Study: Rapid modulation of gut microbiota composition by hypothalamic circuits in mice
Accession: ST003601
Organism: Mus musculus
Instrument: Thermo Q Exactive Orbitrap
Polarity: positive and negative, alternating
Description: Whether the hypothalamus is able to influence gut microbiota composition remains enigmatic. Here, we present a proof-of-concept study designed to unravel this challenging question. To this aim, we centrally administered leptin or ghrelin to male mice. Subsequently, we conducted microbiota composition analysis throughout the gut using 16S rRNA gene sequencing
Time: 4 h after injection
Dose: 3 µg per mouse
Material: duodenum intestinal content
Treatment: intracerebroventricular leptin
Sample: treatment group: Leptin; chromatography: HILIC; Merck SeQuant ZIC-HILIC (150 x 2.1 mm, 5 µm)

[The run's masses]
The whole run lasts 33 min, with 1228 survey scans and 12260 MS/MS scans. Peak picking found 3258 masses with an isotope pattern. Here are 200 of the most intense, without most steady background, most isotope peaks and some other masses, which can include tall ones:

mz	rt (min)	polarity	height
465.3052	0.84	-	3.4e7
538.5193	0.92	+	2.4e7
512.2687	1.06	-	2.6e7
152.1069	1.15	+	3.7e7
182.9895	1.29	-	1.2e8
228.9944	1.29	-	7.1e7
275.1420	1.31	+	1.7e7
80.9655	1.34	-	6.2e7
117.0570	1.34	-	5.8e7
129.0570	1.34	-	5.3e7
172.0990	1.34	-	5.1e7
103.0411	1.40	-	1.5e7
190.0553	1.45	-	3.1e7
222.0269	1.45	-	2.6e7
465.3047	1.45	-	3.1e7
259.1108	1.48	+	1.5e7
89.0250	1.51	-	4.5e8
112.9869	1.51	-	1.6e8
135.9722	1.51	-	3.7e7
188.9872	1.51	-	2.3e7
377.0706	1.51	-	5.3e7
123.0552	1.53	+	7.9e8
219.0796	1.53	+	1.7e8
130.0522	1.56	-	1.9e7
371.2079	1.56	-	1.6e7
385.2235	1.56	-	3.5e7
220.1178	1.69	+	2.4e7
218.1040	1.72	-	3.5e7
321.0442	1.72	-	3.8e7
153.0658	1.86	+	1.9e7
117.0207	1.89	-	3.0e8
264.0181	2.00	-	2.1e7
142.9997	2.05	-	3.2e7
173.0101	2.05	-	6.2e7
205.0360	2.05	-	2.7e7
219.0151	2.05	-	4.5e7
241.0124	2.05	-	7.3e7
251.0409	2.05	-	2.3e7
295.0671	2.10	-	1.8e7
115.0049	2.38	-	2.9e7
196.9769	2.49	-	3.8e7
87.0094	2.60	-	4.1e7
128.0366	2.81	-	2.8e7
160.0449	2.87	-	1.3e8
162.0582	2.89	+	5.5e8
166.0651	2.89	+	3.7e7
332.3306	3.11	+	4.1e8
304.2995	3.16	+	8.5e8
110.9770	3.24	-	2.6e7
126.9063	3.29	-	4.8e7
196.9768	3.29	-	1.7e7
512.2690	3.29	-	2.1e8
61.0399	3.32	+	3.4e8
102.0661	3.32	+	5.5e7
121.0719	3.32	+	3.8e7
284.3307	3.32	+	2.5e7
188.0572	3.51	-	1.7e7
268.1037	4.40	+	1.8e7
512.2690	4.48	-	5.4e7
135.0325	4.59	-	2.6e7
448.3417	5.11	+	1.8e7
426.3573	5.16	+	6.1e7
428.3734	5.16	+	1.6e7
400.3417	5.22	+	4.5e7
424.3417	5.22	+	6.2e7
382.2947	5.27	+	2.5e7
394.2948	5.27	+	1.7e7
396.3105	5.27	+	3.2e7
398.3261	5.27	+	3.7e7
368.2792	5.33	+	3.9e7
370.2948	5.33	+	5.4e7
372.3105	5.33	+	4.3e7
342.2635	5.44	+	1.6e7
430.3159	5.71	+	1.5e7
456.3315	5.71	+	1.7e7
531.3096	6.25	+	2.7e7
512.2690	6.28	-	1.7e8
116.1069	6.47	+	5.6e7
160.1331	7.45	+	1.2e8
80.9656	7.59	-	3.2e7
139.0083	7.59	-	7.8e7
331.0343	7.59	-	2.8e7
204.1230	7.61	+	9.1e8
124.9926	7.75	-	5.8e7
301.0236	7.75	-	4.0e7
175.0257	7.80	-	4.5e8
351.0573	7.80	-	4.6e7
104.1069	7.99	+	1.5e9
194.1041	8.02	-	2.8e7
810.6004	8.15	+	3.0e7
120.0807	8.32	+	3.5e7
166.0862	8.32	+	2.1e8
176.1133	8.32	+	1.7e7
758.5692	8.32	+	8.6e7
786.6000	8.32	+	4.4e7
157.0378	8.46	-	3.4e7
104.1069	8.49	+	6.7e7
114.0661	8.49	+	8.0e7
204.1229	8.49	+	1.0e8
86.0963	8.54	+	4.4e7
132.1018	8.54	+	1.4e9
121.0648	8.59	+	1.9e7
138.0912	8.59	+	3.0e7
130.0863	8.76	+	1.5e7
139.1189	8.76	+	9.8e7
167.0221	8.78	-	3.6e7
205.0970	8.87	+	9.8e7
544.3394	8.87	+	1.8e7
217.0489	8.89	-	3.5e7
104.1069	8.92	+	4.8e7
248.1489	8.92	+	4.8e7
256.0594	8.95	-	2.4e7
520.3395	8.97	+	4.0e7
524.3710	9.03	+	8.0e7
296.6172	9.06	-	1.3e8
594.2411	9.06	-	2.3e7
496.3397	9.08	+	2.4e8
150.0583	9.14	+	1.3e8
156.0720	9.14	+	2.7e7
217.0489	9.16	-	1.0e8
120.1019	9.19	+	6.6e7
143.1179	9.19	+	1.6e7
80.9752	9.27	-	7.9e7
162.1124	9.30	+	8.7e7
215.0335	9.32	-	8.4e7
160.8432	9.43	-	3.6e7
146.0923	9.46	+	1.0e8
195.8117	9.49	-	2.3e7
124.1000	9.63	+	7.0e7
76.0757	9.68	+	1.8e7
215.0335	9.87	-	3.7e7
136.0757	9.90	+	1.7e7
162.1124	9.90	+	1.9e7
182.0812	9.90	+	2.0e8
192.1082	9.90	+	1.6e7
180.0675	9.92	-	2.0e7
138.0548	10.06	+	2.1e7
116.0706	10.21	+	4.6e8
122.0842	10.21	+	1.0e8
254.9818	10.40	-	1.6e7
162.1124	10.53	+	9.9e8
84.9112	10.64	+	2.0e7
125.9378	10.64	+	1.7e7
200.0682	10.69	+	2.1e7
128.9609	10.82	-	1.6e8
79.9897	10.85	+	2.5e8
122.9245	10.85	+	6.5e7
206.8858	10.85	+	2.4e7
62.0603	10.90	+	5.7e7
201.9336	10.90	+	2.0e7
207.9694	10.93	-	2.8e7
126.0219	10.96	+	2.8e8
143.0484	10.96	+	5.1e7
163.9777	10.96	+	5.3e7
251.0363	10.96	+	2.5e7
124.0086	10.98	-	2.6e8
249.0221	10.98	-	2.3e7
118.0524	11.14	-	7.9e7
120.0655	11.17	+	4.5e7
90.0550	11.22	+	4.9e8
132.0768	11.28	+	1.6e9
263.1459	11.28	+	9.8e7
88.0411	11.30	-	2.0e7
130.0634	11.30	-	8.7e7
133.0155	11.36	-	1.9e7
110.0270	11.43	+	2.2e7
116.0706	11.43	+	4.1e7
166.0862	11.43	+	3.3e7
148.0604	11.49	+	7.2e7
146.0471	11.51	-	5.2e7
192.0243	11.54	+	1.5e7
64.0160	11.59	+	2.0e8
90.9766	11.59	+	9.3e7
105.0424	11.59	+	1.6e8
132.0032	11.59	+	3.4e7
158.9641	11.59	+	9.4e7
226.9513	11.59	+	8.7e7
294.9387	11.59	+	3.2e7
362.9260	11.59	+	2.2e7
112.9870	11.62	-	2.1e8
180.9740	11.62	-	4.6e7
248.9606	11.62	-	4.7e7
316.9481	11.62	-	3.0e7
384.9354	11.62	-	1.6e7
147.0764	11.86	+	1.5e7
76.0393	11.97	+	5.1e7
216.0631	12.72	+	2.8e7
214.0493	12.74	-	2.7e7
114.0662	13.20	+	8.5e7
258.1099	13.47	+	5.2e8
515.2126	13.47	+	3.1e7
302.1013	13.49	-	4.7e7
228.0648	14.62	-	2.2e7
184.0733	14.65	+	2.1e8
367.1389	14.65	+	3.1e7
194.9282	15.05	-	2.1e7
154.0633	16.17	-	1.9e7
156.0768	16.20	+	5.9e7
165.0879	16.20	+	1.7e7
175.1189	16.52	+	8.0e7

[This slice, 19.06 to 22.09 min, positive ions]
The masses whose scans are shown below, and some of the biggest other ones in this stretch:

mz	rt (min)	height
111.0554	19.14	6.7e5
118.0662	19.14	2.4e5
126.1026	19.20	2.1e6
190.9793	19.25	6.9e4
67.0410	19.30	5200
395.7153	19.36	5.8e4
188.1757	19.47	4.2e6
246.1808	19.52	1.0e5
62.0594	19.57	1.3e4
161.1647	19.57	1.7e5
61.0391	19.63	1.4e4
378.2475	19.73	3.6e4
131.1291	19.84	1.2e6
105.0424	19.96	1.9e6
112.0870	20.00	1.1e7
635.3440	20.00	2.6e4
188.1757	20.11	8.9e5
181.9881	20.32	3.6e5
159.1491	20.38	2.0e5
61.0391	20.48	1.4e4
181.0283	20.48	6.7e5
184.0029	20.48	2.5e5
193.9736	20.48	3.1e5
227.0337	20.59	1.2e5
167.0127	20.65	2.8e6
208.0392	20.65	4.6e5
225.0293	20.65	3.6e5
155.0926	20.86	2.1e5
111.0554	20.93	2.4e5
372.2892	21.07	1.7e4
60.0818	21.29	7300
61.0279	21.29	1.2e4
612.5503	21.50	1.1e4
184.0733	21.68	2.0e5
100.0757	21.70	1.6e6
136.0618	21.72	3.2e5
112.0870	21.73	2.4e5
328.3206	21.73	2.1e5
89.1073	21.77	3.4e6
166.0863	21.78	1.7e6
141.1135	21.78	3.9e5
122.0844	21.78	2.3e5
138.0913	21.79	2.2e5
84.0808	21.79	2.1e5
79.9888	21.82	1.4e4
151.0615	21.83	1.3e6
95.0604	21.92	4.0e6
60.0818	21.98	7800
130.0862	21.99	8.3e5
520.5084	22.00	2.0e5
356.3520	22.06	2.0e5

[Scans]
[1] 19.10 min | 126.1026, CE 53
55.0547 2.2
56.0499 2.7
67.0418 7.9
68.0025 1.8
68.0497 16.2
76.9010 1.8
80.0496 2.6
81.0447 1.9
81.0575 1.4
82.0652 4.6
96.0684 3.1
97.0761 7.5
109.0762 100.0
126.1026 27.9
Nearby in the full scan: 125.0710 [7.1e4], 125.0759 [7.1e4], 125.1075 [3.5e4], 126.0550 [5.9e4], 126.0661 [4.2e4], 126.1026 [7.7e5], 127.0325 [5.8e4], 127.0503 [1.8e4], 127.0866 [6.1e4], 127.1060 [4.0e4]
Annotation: C6H12N3+; most likely C6H11N3 as [M+H]+. No structure assigned. (p = 0.99).
Peak formulas, by exact mass:
- m/z 68.0497 C4H6N+ (loss of C2H6N2)
- m/z 82.0652 C5H8N+ (loss of CH4N2)
- m/z 97.0761 C5H9N2+ (loss of CH3N)
- m/z 109.0762 C6H9N2+ (loss of NH3)
- m/z 126.1026 precursor

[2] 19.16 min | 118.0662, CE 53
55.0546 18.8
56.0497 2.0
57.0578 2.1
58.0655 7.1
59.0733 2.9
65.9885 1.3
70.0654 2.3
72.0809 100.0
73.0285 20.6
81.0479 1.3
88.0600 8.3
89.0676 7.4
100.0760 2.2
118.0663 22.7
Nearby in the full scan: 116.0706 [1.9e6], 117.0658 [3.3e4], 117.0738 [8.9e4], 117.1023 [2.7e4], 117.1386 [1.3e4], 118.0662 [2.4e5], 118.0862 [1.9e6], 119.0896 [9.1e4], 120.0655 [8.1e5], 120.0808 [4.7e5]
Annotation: Unassigned. The spectrum may be mixed.

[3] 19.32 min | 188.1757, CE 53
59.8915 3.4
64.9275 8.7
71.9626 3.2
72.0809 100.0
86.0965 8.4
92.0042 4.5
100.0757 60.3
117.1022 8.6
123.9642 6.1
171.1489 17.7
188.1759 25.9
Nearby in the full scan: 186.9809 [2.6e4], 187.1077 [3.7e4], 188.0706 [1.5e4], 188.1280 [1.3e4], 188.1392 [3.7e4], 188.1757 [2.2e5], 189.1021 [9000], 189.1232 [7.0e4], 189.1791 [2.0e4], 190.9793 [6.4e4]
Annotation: Formula C9H21N3O, ion [M+H]+. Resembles N1-Acetylspermidine (C(CN)CCNCCCNC(C)=O) but not peak for peak; possibly an isomer.
Peak formulas, by exact mass:
- m/z 72.0809 C4H10N+ (loss of C5H12N2O)
- m/z 86.0965 C5H12N+ (loss of C4H10N2O)
- m/z 100.0757 C5H10NO+ (loss of C4H12N2)
- m/z 117.1022 C5H13N2O+ (loss of C4H9N)
- m/z 171.1489 C9H19N2O+ (loss of NH3)
- m/z 188.1759 precursor

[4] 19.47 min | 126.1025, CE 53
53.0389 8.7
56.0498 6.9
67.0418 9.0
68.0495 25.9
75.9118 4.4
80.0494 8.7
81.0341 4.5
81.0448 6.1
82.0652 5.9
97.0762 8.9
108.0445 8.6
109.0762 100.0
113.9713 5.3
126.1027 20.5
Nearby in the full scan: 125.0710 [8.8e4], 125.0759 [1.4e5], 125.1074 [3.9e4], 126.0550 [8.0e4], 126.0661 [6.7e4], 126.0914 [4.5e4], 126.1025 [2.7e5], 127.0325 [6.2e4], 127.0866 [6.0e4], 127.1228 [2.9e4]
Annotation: C6H12N3+; most likely C6H11N3 as [M+H]+. No structure assigned. (p = 0.97). Class: Organonitrogen compounds.
Peak formulas, by exact mass:
- m/z 53.0389 C4H5+ (loss of C2H7N3)
- m/z 56.0498 C3H6N+ (loss of C3H6N2)
- m/z 68.0495 C4H6N+ (loss of C2H6N2)
- m/z 80.0494 C5H6N+ (loss of CH6N2)
- m/z 81.0448 C4H5N2+ (loss of C2H7N)
- m/z 82.0652 C5H8N+ (loss of CH4N2)
- m/z 97.0762 C5H9N2+ (loss of CH3N)
- m/z 109.0762 C6H9N2+ (loss of NH3)
- m/z 126.1027 precursor

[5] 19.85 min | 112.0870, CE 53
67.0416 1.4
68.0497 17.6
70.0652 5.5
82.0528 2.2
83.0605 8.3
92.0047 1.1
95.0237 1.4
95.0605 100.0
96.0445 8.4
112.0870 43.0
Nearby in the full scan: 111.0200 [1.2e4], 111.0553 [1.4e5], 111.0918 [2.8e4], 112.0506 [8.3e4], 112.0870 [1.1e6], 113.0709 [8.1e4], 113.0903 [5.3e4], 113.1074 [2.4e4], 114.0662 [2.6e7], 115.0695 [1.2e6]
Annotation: Neutral formula C5H9N3 ([M+H]+); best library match Histamine, SMILES NCCc1c[nH]cn1.
Peak formulas, by exact mass:
- m/z 68.0497 C4H6N+ (loss of CH4N2)
- m/z 83.0605 C4H7N2+ (loss of CH3N)
- m/z 95.0605 C5H7N2+ (loss of NH3)
- m/z 112.0870 precursor

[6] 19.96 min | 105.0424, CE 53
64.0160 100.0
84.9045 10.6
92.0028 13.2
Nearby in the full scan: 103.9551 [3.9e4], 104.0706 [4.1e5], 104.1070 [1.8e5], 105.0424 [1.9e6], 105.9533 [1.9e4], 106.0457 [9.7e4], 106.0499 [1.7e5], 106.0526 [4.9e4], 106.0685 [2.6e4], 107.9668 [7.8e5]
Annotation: Composition C4H6N2Na+; not identified further. Another ion of the same compound would help confirm this. (p = 0.96).
Peak formulas, by exact mass:
- m/z 64.0160 C2H3NNa+ (loss of C2H3N)

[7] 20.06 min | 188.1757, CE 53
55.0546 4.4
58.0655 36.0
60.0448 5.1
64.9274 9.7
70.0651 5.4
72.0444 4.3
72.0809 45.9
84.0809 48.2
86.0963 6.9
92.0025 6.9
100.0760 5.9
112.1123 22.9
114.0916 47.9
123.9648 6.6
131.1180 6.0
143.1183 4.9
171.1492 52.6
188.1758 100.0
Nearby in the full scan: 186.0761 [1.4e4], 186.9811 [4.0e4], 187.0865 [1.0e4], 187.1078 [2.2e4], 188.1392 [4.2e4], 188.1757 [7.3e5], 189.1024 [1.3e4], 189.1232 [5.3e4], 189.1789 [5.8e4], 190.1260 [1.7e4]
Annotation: C9H21N3O, seen as [M+H]+. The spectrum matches N8-Acetylspermidine, CC(O)=NCCCCNCCCN (MSI level 2). Compound class: Organic acids and derivatives / Carboximidic acids and derivatives.
Peak formulas, by exact mass:
- m/z 55.0546 C4H7+ (loss of C5H15N3O)
- m/z 58.0655 C3H8N+ (loss of C6H14N2O)
- m/z 60.0448 C2H6NO+ (loss of C7H16N2)
- m/z 70.0651 C4H8N+ (loss of C5H14N2O)
- m/z 72.0444 C3H6NO+ (loss of C6H16N2)
- m/z 72.0809 C4H10N+ (loss of C5H12N2O)
- m/z 84.0809 C5H10N+ (loss of C4H12N2O)
- m/z 100.0760 C5H10NO+ from *CCCN=C(C)O
- m/z 112.1123 C7H14N+ (loss of C2H8N2O)
- m/z 114.0916 C6H12NO+ from *CCCCN=C(C)O
- m/z 131.1180 C6H15N2O+ from *NCCCCN=C(C)O
- m/z 143.1183 C7H15N2O+ (loss of C2H7N)
- m/z 171.1492 C9H19N2O+ (loss of NH3)
- m/z 188.1758 precursor

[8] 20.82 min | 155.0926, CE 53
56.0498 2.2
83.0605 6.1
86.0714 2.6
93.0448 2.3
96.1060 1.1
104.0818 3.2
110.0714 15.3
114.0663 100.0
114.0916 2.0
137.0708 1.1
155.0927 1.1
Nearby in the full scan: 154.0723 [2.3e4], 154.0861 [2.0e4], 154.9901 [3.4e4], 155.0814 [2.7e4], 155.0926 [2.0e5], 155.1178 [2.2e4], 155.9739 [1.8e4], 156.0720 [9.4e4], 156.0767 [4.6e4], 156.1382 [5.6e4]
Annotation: Composition C6H11N4O+; not identified further. (p = 0.97). Class: Carboxylic acids and derivatives.
Peak formulas, by exact mass:
- m/z 83.0605 C4H7N2+ (loss of C2H4N2O)
- m/z 110.0714 C5H8N3+ (loss of CH3NO)
- m/z 114.0663 C4H8N3O+ (loss of C2H3N)
- m/z 155.0927 precursor

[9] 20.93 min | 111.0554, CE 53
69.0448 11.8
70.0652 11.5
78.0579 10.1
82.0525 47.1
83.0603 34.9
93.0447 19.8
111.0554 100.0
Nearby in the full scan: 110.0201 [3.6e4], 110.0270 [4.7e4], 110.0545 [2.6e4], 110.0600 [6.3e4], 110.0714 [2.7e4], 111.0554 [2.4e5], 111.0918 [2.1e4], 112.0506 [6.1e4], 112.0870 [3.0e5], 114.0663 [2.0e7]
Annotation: C5H7N2O+; most likely C5H6N2O as [M+H]+. No structure assigned. (p = 0.90).
Peak formulas, by exact mass:
- m/z 69.0448 C3H5N2+ (loss of C2H2O)
- m/z 83.0603 C4H7N2+ (loss of CO)
- m/z 93.0447 C5H5N2+ (loss of H2O)
- m/z 111.0554 precursor

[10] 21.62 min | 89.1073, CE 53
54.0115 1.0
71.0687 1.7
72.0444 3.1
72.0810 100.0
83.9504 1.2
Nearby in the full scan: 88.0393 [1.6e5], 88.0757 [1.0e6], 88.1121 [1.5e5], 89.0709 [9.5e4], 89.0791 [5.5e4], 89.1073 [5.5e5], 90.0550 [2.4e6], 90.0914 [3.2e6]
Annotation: Putrescine, NCCCCN; C4H12N2, [M+H]+. No standard was run. (p = 0.91). Class: Organonitrogen compounds.
Structure candidates for C4H12N2 [M+H]+, most likely first:
- 0.91 Putrescine, NCCCCN
- 0.09 not listed
Peak formulas, by exact mass:
- m/z 72.0810 C4H10N+ (loss of NH3)

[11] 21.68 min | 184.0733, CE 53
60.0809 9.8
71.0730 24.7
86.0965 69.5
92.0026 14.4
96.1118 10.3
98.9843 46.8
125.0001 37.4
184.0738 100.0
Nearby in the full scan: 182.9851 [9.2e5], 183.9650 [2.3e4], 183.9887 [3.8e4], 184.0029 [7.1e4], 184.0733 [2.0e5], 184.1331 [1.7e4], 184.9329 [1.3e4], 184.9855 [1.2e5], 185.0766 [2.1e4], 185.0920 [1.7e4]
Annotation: Phosphocholine, C[N+](C)(C)CCOP(=O)([O-])O; C5H15NO4P, [M]+. No standard was run. (p = 0.95).
Structure candidates for C5H14NO4P [M]+, most likely first:
- 0.95 Phosphocholine, C[N+](C)(C)CCOP(=O)([O-])O
- 0.05 not listed
Peak formulas, by exact mass:
- m/z 60.0809 C3H10N+ protonated trimethylamine
- m/z 86.0965 C5H12N+ (loss of H3PO4)
- m/z 98.9843 H4O4P+ (loss of C5H11N)
- m/z 125.0001 C2H6O4P+ (loss of C3H9N)
- m/z 184.0738 precursor

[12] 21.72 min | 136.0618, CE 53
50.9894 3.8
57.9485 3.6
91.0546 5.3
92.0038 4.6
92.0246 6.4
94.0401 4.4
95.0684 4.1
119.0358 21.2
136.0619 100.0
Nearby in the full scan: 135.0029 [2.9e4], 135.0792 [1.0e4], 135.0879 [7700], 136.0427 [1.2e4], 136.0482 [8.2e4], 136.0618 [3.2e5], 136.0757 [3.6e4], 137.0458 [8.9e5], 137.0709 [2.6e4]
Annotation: Composition C5H6N5+; not identified further. (p = 1.00).
Peak formulas, by exact mass:
- m/z 92.0246 C4H2N3+ (loss of CH4N2)
- m/z 94.0401 C4H4N3+ (loss of CH2N2)
- m/z 119.0358 C5H3N4+ (loss of NH3)
- m/z 136.0619 precursor

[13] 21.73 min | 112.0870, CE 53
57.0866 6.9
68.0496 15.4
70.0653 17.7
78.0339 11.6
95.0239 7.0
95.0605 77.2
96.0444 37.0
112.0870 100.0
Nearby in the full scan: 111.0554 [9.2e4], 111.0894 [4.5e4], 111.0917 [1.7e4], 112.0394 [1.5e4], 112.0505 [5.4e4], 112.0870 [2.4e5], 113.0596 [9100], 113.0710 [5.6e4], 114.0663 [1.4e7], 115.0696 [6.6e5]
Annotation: Composition C5H10N3+; not identified further. Possibly formed in the source. (p = 1.00).
Peak formulas, by exact mass:
- m/z 68.0496 C4H6N+ (loss of CH4N2)
- m/z 70.0653 C4H8N+ (loss of CH2N2)
- m/z 95.0605 C5H7N2+ (loss of NH3)
- m/z 112.0870 precursor

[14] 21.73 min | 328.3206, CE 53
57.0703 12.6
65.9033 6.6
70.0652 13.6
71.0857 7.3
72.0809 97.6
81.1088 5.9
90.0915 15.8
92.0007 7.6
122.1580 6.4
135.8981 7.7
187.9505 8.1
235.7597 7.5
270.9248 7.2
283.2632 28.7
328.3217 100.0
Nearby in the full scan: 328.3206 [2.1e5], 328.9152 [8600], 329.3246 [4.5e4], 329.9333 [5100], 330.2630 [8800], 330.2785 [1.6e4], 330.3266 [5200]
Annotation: C20H42NO2+; most likely C20H41NO2 as [M+H]+. No structure assigned. (p = 0.96). Class: Fatty Acyls.
Structure candidates for C20H41NO2 [M+H]+, most likely first:
- 0.16 2-(dimethylamino)ethyl hexadecanoate, CCCCCCCCCCCCCCCC(=O)OCCN(C)C
- 0.09 1-(dimethylamino)ethyl hexadecanoate, CCCCCCCCCCCCCCCC(=O)OC(C)N(C)C
- 0.75 not listed
Peak formulas, by exact mass:
- m/z 57.0703 C4H9+
- m/z 70.0652 C4H8N+
- m/z 71.0857 C5H11+
- m/z 72.0809 C4H10N+
- m/z 90.0915 C4H12NO+
- m/z 283.2632 C18H35O2+ (loss of C2H7N)
- m/z 328.3217 precursor

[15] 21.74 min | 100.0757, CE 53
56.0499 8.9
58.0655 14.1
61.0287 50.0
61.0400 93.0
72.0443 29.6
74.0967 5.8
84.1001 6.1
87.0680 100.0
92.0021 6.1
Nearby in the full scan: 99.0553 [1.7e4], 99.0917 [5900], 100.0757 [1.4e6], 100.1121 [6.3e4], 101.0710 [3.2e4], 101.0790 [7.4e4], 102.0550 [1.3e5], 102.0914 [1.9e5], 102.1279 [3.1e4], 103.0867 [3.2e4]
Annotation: Composition C5H10NO+; not identified further. (p = 0.90).
Peak formulas, by exact mass:
- m/z 56.0499 C3H6N+ (loss of C2H4O)
- m/z 58.0655 C3H8N+ (loss of C2H2O)
- m/z 72.0443 C3H6NO+ (loss of C2H4)

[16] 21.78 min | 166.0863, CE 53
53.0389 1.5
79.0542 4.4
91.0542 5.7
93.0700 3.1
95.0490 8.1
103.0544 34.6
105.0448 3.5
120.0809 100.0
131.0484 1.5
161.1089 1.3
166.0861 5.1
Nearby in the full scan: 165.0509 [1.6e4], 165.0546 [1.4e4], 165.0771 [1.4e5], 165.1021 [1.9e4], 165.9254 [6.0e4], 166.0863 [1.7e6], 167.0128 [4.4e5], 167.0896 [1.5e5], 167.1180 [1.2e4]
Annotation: Putatively Phenylalanine (C9H11NO2, [M+H]+): NC(Cc1ccccc1)C(=O)O Isomers are not excluded.
Peak formulas, by exact mass:
- m/z 53.0389 C4H5+ (loss of C5H7NO2)
- m/z 79.0542 C6H7+ from *c1ccccc1
- m/z 91.0542 C7H7+ benzyl/tropylium
- m/z 93.0700 C7H9+ from *Cc1ccccc1
- m/z 95.0490 C6H7O+ (loss of C3H5NO)
- m/z 103.0544 C8H7+ (loss of CH5NO2)
- m/z 120.0809 C8H10N+ phenylalanine immonium
- m/z 166.0861 precursor

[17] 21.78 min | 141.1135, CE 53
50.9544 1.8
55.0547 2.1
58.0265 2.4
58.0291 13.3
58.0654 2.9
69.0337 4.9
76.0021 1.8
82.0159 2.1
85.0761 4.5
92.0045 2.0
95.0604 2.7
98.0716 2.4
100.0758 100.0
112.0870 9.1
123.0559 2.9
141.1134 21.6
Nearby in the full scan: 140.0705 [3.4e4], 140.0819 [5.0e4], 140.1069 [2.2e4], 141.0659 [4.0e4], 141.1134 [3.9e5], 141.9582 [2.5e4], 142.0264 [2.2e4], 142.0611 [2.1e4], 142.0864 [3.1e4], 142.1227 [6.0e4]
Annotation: Composition C6H13N4+; not identified further.

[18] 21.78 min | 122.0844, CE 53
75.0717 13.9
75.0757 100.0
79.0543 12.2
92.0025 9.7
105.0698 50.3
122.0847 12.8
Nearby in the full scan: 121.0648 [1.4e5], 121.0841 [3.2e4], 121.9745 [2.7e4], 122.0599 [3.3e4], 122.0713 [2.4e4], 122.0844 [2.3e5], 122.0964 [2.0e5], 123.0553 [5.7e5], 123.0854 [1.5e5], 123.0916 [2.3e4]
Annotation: Low-mass fragments fit 79.0543 C6H7+. The spectrum may be mixed.

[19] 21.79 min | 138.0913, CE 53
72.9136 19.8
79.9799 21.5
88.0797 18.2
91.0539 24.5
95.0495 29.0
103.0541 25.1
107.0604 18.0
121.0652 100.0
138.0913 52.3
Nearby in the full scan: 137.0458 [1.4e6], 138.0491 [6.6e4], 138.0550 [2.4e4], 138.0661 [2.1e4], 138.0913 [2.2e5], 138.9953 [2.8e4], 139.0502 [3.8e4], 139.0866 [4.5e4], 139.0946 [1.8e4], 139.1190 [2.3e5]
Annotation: Composition C8H12NO+; not identified further. (p = 1.00). Class: Benzene and substituted derivatives.
Peak formulas, by exact mass:
- m/z 91.0539 C7H7+ (loss of CH5NO)
- m/z 95.0495 C6H7O+ (loss of C2H5N)
- m/z 103.0541 C8H7+ (loss of H2O + NH3)
- m/z 121.0652 C8H9O+ (loss of NH3)
- m/z 138.0913 precursor

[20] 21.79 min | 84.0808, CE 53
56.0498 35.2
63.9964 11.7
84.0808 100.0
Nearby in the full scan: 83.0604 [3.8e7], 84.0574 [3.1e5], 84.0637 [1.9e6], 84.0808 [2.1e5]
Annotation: Composition C5H10N+; not identified further. Possibly formed in the source. (p = 1.00).
Peak formulas, by exact mass:
- m/z 56.0498 C3H6N+ (loss of C2H4)
- m/z 84.0808 precursor

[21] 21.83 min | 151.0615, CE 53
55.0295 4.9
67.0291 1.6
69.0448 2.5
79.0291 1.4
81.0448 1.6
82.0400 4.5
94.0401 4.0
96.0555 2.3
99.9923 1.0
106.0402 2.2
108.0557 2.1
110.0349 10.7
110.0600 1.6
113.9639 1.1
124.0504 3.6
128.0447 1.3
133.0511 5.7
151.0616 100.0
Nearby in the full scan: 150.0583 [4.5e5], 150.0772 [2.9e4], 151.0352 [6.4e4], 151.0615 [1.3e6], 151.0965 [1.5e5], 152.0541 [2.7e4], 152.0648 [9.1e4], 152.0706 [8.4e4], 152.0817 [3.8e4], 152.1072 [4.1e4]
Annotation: Composition C6H7N4O+; not identified further. (p = 1.00). Class: Imidazopyrimidines.
Peak formulas, by exact mass:
- m/z 55.0295 C2H3N2+ (loss of C4H4N2O)
- m/z 67.0291 C3H3N2+ (loss of C3H4N2O)
- m/z 69.0448 C3H5N2+ (loss of C3H2N2O)
- m/z 79.0291 C4H3N2+ (loss of C2H4N2O)
- m/z 81.0448 C4H5N2+ (loss of C2H2N2O)
- m/z 82.0400 C3H4N3+ (loss of C3H3NO)
- m/z 94.0401 C4H4N3+ (loss of C2H3NO)
- m/z 96.0555 C4H6N3+ (loss of C2HNO)
- m/z 106.0402 C5H4N3+ (loss of CH3NO)
- m/z 108.0557 C5H6N3+ (loss of HNCO)
- m/z 110.0349 C4H4N3O+ (loss of C2H3N)
- m/z 124.0504 C5H6N3O+ (loss of HCN)
- m/z 133.0511 C6H5N4+ (loss of H2O)
- m/z 151.0616 precursor

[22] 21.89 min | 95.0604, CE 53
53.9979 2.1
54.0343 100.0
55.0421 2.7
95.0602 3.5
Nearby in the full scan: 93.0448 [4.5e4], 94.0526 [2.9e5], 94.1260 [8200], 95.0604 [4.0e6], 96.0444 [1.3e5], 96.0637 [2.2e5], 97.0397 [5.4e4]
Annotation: Composition C5H7N2+; not identified further. Possibly formed in the source. (p = 1.00).
Peak formulas, by exact mass:
- m/z 54.0343 C3H4N+ (loss of C2H3N)
- m/z 95.0602 precursor

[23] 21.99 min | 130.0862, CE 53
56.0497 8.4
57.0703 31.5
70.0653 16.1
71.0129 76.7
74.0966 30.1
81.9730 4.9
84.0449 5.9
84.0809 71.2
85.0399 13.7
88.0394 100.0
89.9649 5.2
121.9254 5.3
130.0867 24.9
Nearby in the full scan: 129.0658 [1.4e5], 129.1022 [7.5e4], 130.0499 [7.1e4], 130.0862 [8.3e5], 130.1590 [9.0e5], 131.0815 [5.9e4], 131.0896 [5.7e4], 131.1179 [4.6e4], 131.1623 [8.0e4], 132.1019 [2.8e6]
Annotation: C6H12NO2+; most likely C6H11NO2 as [M+H]+. No structure assigned. (p = 0.97). Class: Carboxylic acids and derivatives.
Structure candidates for C6H11NO2 [M+H]+, most likely first:
- 0.33 Pipecolic acid, O=C(O)C1CCCCN1
- 0.04 2-iminohexanoic acid, CCCCC(=N)C(=O)O
- 0.63 not listed
Peak formulas, by exact mass:
- m/z 56.0497 C3H6N+ (loss of C3H6O2)
- m/z 57.0703 C4H9+ (loss of C2H3NO2)
- m/z 70.0653 C4H8N+ (loss of C2H4O2)
- m/z 71.0129 C3H3O2+ (loss of C3H9N)
- m/z 74.0966 C4H12N+ (loss of C2O2)
- m/z 84.0449 C4H6NO+ (loss of C2H6O)
- m/z 84.0809 C5H10N+ (loss of CH2O2)
- m/z 88.0394 C3H6NO2+ (loss of C3H6)
- m/z 130.0867 precursor

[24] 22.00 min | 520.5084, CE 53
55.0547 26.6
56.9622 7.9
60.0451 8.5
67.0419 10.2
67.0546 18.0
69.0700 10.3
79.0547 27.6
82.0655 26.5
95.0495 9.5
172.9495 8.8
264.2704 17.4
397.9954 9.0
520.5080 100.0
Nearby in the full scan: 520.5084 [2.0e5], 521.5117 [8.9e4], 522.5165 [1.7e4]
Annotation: Composition C34H66NO2+; not identified further. (p = 0.98). Class: Sphingolipids.
Peak formulas, by exact mass:
- m/z 55.0547 C4H7+
- m/z 60.0451 C2H6NO+
- m/z 67.0546 C5H7+
- m/z 69.0700 C5H9+
- m/z 79.0547 C6H7+
- m/z 82.0655 C5H8N+
- m/z 95.0495 C6H7O+
- m/z 520.5080 precursor

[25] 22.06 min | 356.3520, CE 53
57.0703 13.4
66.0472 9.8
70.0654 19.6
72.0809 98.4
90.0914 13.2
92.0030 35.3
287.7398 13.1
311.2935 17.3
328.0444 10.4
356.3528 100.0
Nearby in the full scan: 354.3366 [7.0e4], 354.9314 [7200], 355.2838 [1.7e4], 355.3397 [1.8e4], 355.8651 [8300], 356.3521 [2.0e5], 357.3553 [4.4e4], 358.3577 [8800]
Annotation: C22H46NO2+; most likely C22H45NO2 as [M+H]+. No structure assigned. (p = 0.96).
Structure candidates for C22H45NO2 [M+H]+, most likely first:
- 0.28 2-(dimethylamino)ethyl octadecanoate, CCCCCCCCCCCCCCCCCC(=O)OCCN(C)C
- 0.04 1-(dimethylamino)ethyl octadecanoate, CCCCCCCCCCCCCCCCCC(=O)OC(C)N(C)C
- 0.68 not listed
Peak formulas, by exact mass:
- m/z 57.0703 C4H9+
- m/z 70.0654 C4H8N+
- m/z 72.0809 C4H10N+
- m/z 90.0914 C4H12NO+
- m/z 356.3528 precursor

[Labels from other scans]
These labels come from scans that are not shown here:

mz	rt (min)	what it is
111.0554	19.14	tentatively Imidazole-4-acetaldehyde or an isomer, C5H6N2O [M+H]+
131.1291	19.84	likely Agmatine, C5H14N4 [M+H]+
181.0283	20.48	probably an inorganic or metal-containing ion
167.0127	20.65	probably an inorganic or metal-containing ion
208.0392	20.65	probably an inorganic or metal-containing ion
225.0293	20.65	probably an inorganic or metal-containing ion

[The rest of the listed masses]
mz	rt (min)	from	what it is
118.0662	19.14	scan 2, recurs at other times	not assigned (perhaps background, or a peak's tail)
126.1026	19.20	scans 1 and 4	probably C6H11N3 [M+H]+
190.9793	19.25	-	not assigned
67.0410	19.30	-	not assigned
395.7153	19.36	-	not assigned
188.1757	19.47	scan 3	tentatively N1-Acetylspermidine or an isomer, C9H21N3O [M+H]+
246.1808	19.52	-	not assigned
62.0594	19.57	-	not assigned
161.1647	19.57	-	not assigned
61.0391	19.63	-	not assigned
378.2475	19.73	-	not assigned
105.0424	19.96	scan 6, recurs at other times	probably C4H6N2Na+ (perhaps background, or a peak's tail)
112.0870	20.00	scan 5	putatively Histamine, C5H9N3 [M+H]+
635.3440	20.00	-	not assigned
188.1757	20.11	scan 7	putatively N8-Acetylspermidine, C9H21N3O [M+H]+
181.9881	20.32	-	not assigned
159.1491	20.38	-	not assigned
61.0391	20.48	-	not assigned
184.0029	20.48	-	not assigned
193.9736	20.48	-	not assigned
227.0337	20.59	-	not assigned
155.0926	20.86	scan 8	C6H11N4O+
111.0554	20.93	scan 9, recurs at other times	probably C5H6N2O [M+H]+ (perhaps background, or a peak's tail)
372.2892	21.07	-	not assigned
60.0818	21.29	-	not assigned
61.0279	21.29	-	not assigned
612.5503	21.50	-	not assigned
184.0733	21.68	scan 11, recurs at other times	Phosphocholine, C5H15NO4P [M]+ (perhaps background, or a peak's tail)
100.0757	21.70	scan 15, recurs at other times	C5H10NO+ (perhaps background, or a peak's tail)
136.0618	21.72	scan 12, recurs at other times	C5H6N5+ (perhaps background, or a peak's tail)
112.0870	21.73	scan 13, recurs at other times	C5H10N3+ (perhaps background, or a peak's tail)
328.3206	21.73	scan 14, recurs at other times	probably C20H41NO2 [M+H]+ (perhaps background, or a peak's tail)
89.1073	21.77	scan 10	Putrescine, C4H12N2 [M+H]+
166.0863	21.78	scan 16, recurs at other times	putatively Phenylalanine, C9H11NO2 [M+H]+ (perhaps background, or a peak's tail)
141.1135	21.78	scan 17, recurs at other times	probably C6H13N4+ (perhaps background, or a peak's tail)
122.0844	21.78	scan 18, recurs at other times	not assigned (perhaps background, or a peak's tail)
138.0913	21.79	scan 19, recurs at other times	C8H12NO+ (perhaps background, or a peak's tail)
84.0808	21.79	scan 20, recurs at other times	C5H10N+ (perhaps background, or a peak's tail)
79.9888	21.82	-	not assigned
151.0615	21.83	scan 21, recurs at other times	C6H7N4O+ (perhaps background, or a peak's tail)
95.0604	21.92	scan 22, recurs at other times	C5H7N2+ (perhaps background, or a peak's tail)
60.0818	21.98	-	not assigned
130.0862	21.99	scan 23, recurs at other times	probably C6H11NO2 [M+H]+ (perhaps background, or a peak's tail)
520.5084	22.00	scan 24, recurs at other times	C34H66NO2+ (perhaps background, or a peak's tail)
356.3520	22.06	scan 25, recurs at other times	probably C22H45NO2 [M+H]+ (perhaps background, or a peak's tail)